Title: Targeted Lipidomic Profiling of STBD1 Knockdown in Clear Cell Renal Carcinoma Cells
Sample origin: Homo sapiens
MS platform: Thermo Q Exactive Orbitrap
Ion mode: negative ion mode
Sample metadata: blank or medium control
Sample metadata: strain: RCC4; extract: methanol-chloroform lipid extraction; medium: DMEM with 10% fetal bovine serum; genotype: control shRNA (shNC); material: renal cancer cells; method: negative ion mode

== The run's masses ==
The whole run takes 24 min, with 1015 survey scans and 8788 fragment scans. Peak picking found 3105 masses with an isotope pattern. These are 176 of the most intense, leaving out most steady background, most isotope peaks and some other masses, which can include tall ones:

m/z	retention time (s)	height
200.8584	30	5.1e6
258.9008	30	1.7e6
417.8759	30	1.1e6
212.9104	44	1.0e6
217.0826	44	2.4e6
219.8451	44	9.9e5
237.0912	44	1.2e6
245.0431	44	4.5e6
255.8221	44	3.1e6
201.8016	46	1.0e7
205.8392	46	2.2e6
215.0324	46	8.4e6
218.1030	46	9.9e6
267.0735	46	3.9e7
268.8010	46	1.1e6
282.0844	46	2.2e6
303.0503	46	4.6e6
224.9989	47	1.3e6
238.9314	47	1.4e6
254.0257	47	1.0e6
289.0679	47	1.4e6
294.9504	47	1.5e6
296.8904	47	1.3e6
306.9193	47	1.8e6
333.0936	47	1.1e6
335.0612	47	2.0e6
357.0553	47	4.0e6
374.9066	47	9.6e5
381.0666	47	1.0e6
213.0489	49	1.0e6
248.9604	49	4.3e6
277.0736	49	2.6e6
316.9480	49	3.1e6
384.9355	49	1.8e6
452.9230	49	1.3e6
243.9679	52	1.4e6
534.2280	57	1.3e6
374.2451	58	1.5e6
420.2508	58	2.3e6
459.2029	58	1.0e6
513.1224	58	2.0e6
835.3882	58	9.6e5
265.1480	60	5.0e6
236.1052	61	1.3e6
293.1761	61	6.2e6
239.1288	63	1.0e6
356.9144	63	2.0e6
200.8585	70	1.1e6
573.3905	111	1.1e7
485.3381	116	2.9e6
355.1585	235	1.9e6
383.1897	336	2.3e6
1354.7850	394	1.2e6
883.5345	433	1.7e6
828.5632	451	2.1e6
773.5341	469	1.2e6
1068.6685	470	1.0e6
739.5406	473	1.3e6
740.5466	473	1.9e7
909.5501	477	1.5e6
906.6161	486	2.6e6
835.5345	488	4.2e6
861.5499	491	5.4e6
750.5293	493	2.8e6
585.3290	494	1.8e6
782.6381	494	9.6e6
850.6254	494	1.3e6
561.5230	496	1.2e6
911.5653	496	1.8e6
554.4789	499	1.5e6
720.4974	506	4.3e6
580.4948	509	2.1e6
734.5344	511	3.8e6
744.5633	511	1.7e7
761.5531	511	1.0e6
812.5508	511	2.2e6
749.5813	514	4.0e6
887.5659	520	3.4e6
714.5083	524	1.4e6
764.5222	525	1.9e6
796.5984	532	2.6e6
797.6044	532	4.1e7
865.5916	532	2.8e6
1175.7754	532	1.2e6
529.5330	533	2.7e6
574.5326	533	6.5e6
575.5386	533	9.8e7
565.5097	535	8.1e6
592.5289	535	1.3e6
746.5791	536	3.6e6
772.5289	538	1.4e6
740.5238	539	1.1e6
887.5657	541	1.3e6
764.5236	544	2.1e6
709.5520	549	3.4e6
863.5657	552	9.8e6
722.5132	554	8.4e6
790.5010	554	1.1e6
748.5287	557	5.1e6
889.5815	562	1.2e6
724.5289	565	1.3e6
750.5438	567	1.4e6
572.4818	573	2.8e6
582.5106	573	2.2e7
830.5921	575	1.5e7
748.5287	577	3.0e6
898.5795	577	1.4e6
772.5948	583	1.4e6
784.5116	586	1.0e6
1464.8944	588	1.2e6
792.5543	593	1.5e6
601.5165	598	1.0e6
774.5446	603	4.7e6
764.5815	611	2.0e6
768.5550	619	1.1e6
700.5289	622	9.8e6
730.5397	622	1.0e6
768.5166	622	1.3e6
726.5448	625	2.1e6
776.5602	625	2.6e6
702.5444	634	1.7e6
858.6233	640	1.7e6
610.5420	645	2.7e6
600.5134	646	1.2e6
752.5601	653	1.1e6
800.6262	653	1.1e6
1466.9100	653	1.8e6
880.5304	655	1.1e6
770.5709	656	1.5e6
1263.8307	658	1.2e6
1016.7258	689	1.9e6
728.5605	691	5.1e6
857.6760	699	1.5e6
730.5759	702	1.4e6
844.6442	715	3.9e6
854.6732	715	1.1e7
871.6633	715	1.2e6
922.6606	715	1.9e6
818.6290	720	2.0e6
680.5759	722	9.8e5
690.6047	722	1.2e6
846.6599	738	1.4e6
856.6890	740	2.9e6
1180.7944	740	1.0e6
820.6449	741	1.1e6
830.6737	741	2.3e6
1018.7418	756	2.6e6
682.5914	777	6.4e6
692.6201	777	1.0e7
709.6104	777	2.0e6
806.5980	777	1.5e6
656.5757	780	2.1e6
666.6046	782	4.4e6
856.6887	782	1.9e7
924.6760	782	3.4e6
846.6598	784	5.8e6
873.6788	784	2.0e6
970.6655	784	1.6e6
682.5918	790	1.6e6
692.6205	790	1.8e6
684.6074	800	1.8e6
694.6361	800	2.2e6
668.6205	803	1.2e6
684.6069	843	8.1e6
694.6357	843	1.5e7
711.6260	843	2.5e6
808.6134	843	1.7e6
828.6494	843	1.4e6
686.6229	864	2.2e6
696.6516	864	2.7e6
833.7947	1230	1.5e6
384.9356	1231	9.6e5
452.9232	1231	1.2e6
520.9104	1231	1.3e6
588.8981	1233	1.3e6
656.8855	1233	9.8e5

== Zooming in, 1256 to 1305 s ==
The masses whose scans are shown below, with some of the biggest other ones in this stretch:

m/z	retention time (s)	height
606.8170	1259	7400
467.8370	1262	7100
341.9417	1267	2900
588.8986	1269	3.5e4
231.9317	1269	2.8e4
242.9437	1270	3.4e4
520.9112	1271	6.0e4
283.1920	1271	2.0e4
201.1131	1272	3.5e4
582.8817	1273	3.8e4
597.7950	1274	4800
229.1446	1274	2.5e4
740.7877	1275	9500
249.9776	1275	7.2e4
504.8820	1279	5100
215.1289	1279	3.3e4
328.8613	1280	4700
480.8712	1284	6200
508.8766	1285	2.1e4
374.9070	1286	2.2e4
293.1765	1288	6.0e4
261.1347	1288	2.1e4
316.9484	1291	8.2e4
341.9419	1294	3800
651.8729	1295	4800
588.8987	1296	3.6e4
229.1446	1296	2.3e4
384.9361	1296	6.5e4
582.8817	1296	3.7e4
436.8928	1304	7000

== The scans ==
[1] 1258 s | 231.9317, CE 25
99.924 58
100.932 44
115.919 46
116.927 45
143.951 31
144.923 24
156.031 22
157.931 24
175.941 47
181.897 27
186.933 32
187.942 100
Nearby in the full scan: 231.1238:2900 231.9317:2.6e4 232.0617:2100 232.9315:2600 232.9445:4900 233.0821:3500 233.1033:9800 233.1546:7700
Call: Reads as inorganic or metal-containing ion.

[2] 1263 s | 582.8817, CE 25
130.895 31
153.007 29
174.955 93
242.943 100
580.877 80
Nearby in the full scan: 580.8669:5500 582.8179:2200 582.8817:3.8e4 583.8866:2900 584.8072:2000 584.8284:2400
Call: Reads as inorganic or metal-containing ion.

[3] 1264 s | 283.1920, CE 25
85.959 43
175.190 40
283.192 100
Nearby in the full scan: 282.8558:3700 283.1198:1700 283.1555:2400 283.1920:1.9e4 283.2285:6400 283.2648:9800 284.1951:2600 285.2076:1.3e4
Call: Tentative composition C16H27O4-. This scan alone may not settle the call. The spectrum may be mixed.

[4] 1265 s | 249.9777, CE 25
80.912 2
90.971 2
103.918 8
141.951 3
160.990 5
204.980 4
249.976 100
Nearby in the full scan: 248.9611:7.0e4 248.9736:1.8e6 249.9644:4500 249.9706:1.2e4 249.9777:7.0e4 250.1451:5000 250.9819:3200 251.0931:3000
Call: Reads as inorganic or metal-containing ion. This scan alone may not settle the call.

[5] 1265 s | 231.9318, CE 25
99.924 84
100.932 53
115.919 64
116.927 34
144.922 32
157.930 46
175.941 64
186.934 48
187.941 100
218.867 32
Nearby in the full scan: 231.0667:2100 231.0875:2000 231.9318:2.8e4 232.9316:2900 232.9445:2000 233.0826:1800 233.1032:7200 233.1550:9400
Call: Reads as inorganic or metal-containing ion.

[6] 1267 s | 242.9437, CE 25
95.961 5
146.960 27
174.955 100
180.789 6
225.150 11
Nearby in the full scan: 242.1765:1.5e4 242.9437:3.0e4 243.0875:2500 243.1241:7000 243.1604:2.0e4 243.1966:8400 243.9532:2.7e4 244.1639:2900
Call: Reads as inorganic or metal-containing ion. This scan alone may not settle the call. The spectrum may be mixed.

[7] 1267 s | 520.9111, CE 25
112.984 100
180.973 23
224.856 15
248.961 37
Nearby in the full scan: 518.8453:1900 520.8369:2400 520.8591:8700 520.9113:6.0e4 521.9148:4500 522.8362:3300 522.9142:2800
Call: Reads as inorganic or metal-containing ion.

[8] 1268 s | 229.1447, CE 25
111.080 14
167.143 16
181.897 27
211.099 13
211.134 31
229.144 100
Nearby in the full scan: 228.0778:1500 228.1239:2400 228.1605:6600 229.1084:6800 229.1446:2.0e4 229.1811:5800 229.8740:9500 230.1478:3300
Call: C12H21O4-; most likely C12H22O4 as [M-H]-. No structure assigned.

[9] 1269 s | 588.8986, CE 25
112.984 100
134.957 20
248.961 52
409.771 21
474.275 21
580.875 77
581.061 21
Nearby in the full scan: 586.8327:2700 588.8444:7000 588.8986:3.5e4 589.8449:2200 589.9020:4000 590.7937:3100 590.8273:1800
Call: Reads as inorganic or metal-containing ion.

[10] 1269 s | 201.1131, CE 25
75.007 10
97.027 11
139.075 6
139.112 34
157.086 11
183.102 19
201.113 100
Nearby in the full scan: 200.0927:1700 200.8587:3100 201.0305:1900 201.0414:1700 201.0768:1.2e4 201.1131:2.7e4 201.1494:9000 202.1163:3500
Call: [M-H]- of C10H18O4; best candidate, uncertain: Sebacic acid, O=C(O)CCCCCCCCC(=O)O. The spectrum may be mixed.

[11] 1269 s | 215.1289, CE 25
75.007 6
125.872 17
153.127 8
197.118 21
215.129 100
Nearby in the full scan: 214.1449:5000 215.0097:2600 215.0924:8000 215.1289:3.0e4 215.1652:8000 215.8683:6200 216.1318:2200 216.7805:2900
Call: C11H19O4-; most likely C11H20O4 as [M-H]-. No structure assigned.

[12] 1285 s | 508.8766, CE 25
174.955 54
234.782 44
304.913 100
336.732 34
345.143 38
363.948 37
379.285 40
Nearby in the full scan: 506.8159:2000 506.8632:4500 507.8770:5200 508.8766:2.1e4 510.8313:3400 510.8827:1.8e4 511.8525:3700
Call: Reads as inorganic or metal-containing ion.

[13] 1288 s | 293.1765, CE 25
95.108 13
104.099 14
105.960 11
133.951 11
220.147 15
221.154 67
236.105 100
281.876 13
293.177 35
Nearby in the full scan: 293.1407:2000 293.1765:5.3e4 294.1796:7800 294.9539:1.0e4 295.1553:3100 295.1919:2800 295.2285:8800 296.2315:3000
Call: C17H25O4-; most likely C17H26O4 as [M-H]-. No structure assigned.
Peak assignments:
m/z 220.147 C14H20O2-•
m/z 221.154 C14H21O2-
m/z 236.105 C13H16O4-•
m/z 293.177 precursor
Structure candidates for C17H26O4 [M-H]-, most likely first:
CC(C)(C)C1=CC(O)(CCC(=O)O)C=C(C(C)(C)C)C1=O, p=0.36
CCOC(=O)C1=CC(O)(C(C)(C)C)C(=O)C(C(C)(C)C)=C1, p=0.04
(3,5-ditert-butyl-4-hydroxyphenyl) 3-hydroxypropanoate, CC(C)(C)c1cc(OC(=O)CCO)cc(C(C)(C)C)c1O, p=0.04
none of these, p=0.56

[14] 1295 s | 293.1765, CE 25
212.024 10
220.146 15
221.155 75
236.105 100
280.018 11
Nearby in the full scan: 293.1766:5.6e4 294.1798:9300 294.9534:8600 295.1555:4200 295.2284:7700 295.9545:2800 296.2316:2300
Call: C17H25O4-; most likely C17H26O4 as [M-H]-. No structure assigned.
Peak assignments:
m/z 220.146 C14H20O2-•
m/z 221.155 C14H21O2-
m/z 236.105 C13H16O4-•
Structure candidates for C17H26O4 [M-H]-, most likely first:
CC(C)(C)C1=CC(O)(CCC(=O)O)C=C(C(C)(C)C)C1=O, p=0.37
CCOC(=O)C1=CC(O)(C(C)(C)C)C(=O)C(C(C)(C)C)=C1, p=0.04
(3,5-ditert-butyl-4-hydroxyphenyl) 3-hydroxypropanoate, CC(C)(C)c1cc(OC(=O)CCO)cc(C(C)(C)C)c1O, p=0.04
none of these, p=0.55

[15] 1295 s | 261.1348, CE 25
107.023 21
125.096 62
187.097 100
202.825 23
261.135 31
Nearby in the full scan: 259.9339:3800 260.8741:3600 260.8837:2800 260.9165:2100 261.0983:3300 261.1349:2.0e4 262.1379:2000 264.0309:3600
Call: Tentative composition C12H21O6-. This scan alone may not settle the call.

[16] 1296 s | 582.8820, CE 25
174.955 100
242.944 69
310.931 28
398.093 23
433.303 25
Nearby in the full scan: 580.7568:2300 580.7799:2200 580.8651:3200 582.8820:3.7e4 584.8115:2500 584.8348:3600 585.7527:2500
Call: Reads as inorganic or metal-containing ion.

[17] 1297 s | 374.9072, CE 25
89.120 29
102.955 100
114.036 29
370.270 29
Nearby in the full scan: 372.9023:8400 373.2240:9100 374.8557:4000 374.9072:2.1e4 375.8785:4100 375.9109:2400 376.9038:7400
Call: Tentative composition C12H5Cl2N2O4S2-. This scan alone may not settle the call.

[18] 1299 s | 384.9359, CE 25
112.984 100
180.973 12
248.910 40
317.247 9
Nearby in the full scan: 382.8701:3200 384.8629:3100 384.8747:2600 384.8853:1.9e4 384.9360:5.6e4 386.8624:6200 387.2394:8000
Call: Reads as inorganic or metal-containing ion.

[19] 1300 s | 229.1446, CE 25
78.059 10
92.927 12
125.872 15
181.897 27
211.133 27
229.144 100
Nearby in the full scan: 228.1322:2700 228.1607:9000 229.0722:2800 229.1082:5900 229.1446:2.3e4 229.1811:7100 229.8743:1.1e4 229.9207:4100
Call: The ion is C12H21O4-.

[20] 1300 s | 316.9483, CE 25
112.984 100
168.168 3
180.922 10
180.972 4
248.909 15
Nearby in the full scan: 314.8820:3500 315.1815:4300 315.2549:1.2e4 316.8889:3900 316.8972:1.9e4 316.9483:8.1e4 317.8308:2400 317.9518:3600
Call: Reads as inorganic or metal-containing ion.

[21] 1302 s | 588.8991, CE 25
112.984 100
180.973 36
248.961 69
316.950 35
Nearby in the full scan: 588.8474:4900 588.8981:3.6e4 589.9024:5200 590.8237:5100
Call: Reads as inorganic or metal-containing ion.

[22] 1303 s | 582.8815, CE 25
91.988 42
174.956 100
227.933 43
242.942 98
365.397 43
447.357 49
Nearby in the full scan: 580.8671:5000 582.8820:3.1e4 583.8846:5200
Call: Reads as inorganic or metal-containing ion.

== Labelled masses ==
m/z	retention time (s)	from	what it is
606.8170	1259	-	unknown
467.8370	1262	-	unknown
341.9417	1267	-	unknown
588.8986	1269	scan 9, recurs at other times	probably an inorganic or metal-containing ion (perhaps background, or a peak's tail)
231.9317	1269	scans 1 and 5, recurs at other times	probably an inorganic or metal-containing ion (perhaps background, or a peak's tail)
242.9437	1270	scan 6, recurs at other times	probably an inorganic or metal-containing ion (perhaps background, or a peak's tail)
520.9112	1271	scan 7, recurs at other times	probably an inorganic or metal-containing ion (perhaps background, or a peak's tail)
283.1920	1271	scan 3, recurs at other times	tentatively C16H27O4- (the spectrum may be mixed) (perhaps background, or a peak's tail)
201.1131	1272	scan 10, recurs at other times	tentatively Sebacic acid, C10H18O4 [M-H]- (the spectrum may be mixed) (perhaps background, or a peak's tail)
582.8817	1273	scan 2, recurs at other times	probably an inorganic or metal-containing ion (perhaps background, or a peak's tail)
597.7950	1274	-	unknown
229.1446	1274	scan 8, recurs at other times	probably C12H22O4 [M-H]- (perhaps background, or a peak's tail)
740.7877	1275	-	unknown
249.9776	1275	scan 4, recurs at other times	probably an inorganic or metal-containing ion (perhaps background, or a peak's tail)
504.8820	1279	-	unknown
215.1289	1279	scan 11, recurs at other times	probably C11H20O4 [M-H]- (perhaps background, or a peak's tail)
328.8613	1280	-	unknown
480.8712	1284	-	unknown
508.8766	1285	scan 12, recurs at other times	probably an inorganic or metal-containing ion (perhaps background, or a peak's tail)
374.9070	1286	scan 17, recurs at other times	tentatively C12H5Cl2N2O4S2- (perhaps background, or a peak's tail)
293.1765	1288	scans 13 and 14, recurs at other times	probably C17H26O4 [M-H]- (perhaps background, or a peak's tail)
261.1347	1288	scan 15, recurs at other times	tentatively C12H21O6- (perhaps background, or a peak's tail)
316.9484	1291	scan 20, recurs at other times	probably an inorganic or metal-containing ion (perhaps background, or a peak's tail)
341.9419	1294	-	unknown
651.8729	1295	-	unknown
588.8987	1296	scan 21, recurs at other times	probably an inorganic or metal-containing ion (perhaps background, or a peak's tail)
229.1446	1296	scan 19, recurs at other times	probably C12H21O4- (perhaps background, or a peak's tail)
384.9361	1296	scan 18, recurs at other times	probably an inorganic or metal-containing ion (perhaps background, or a peak's tail)
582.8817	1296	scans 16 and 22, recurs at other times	probably an inorganic or metal-containing ion (perhaps background, or a peak's tail)
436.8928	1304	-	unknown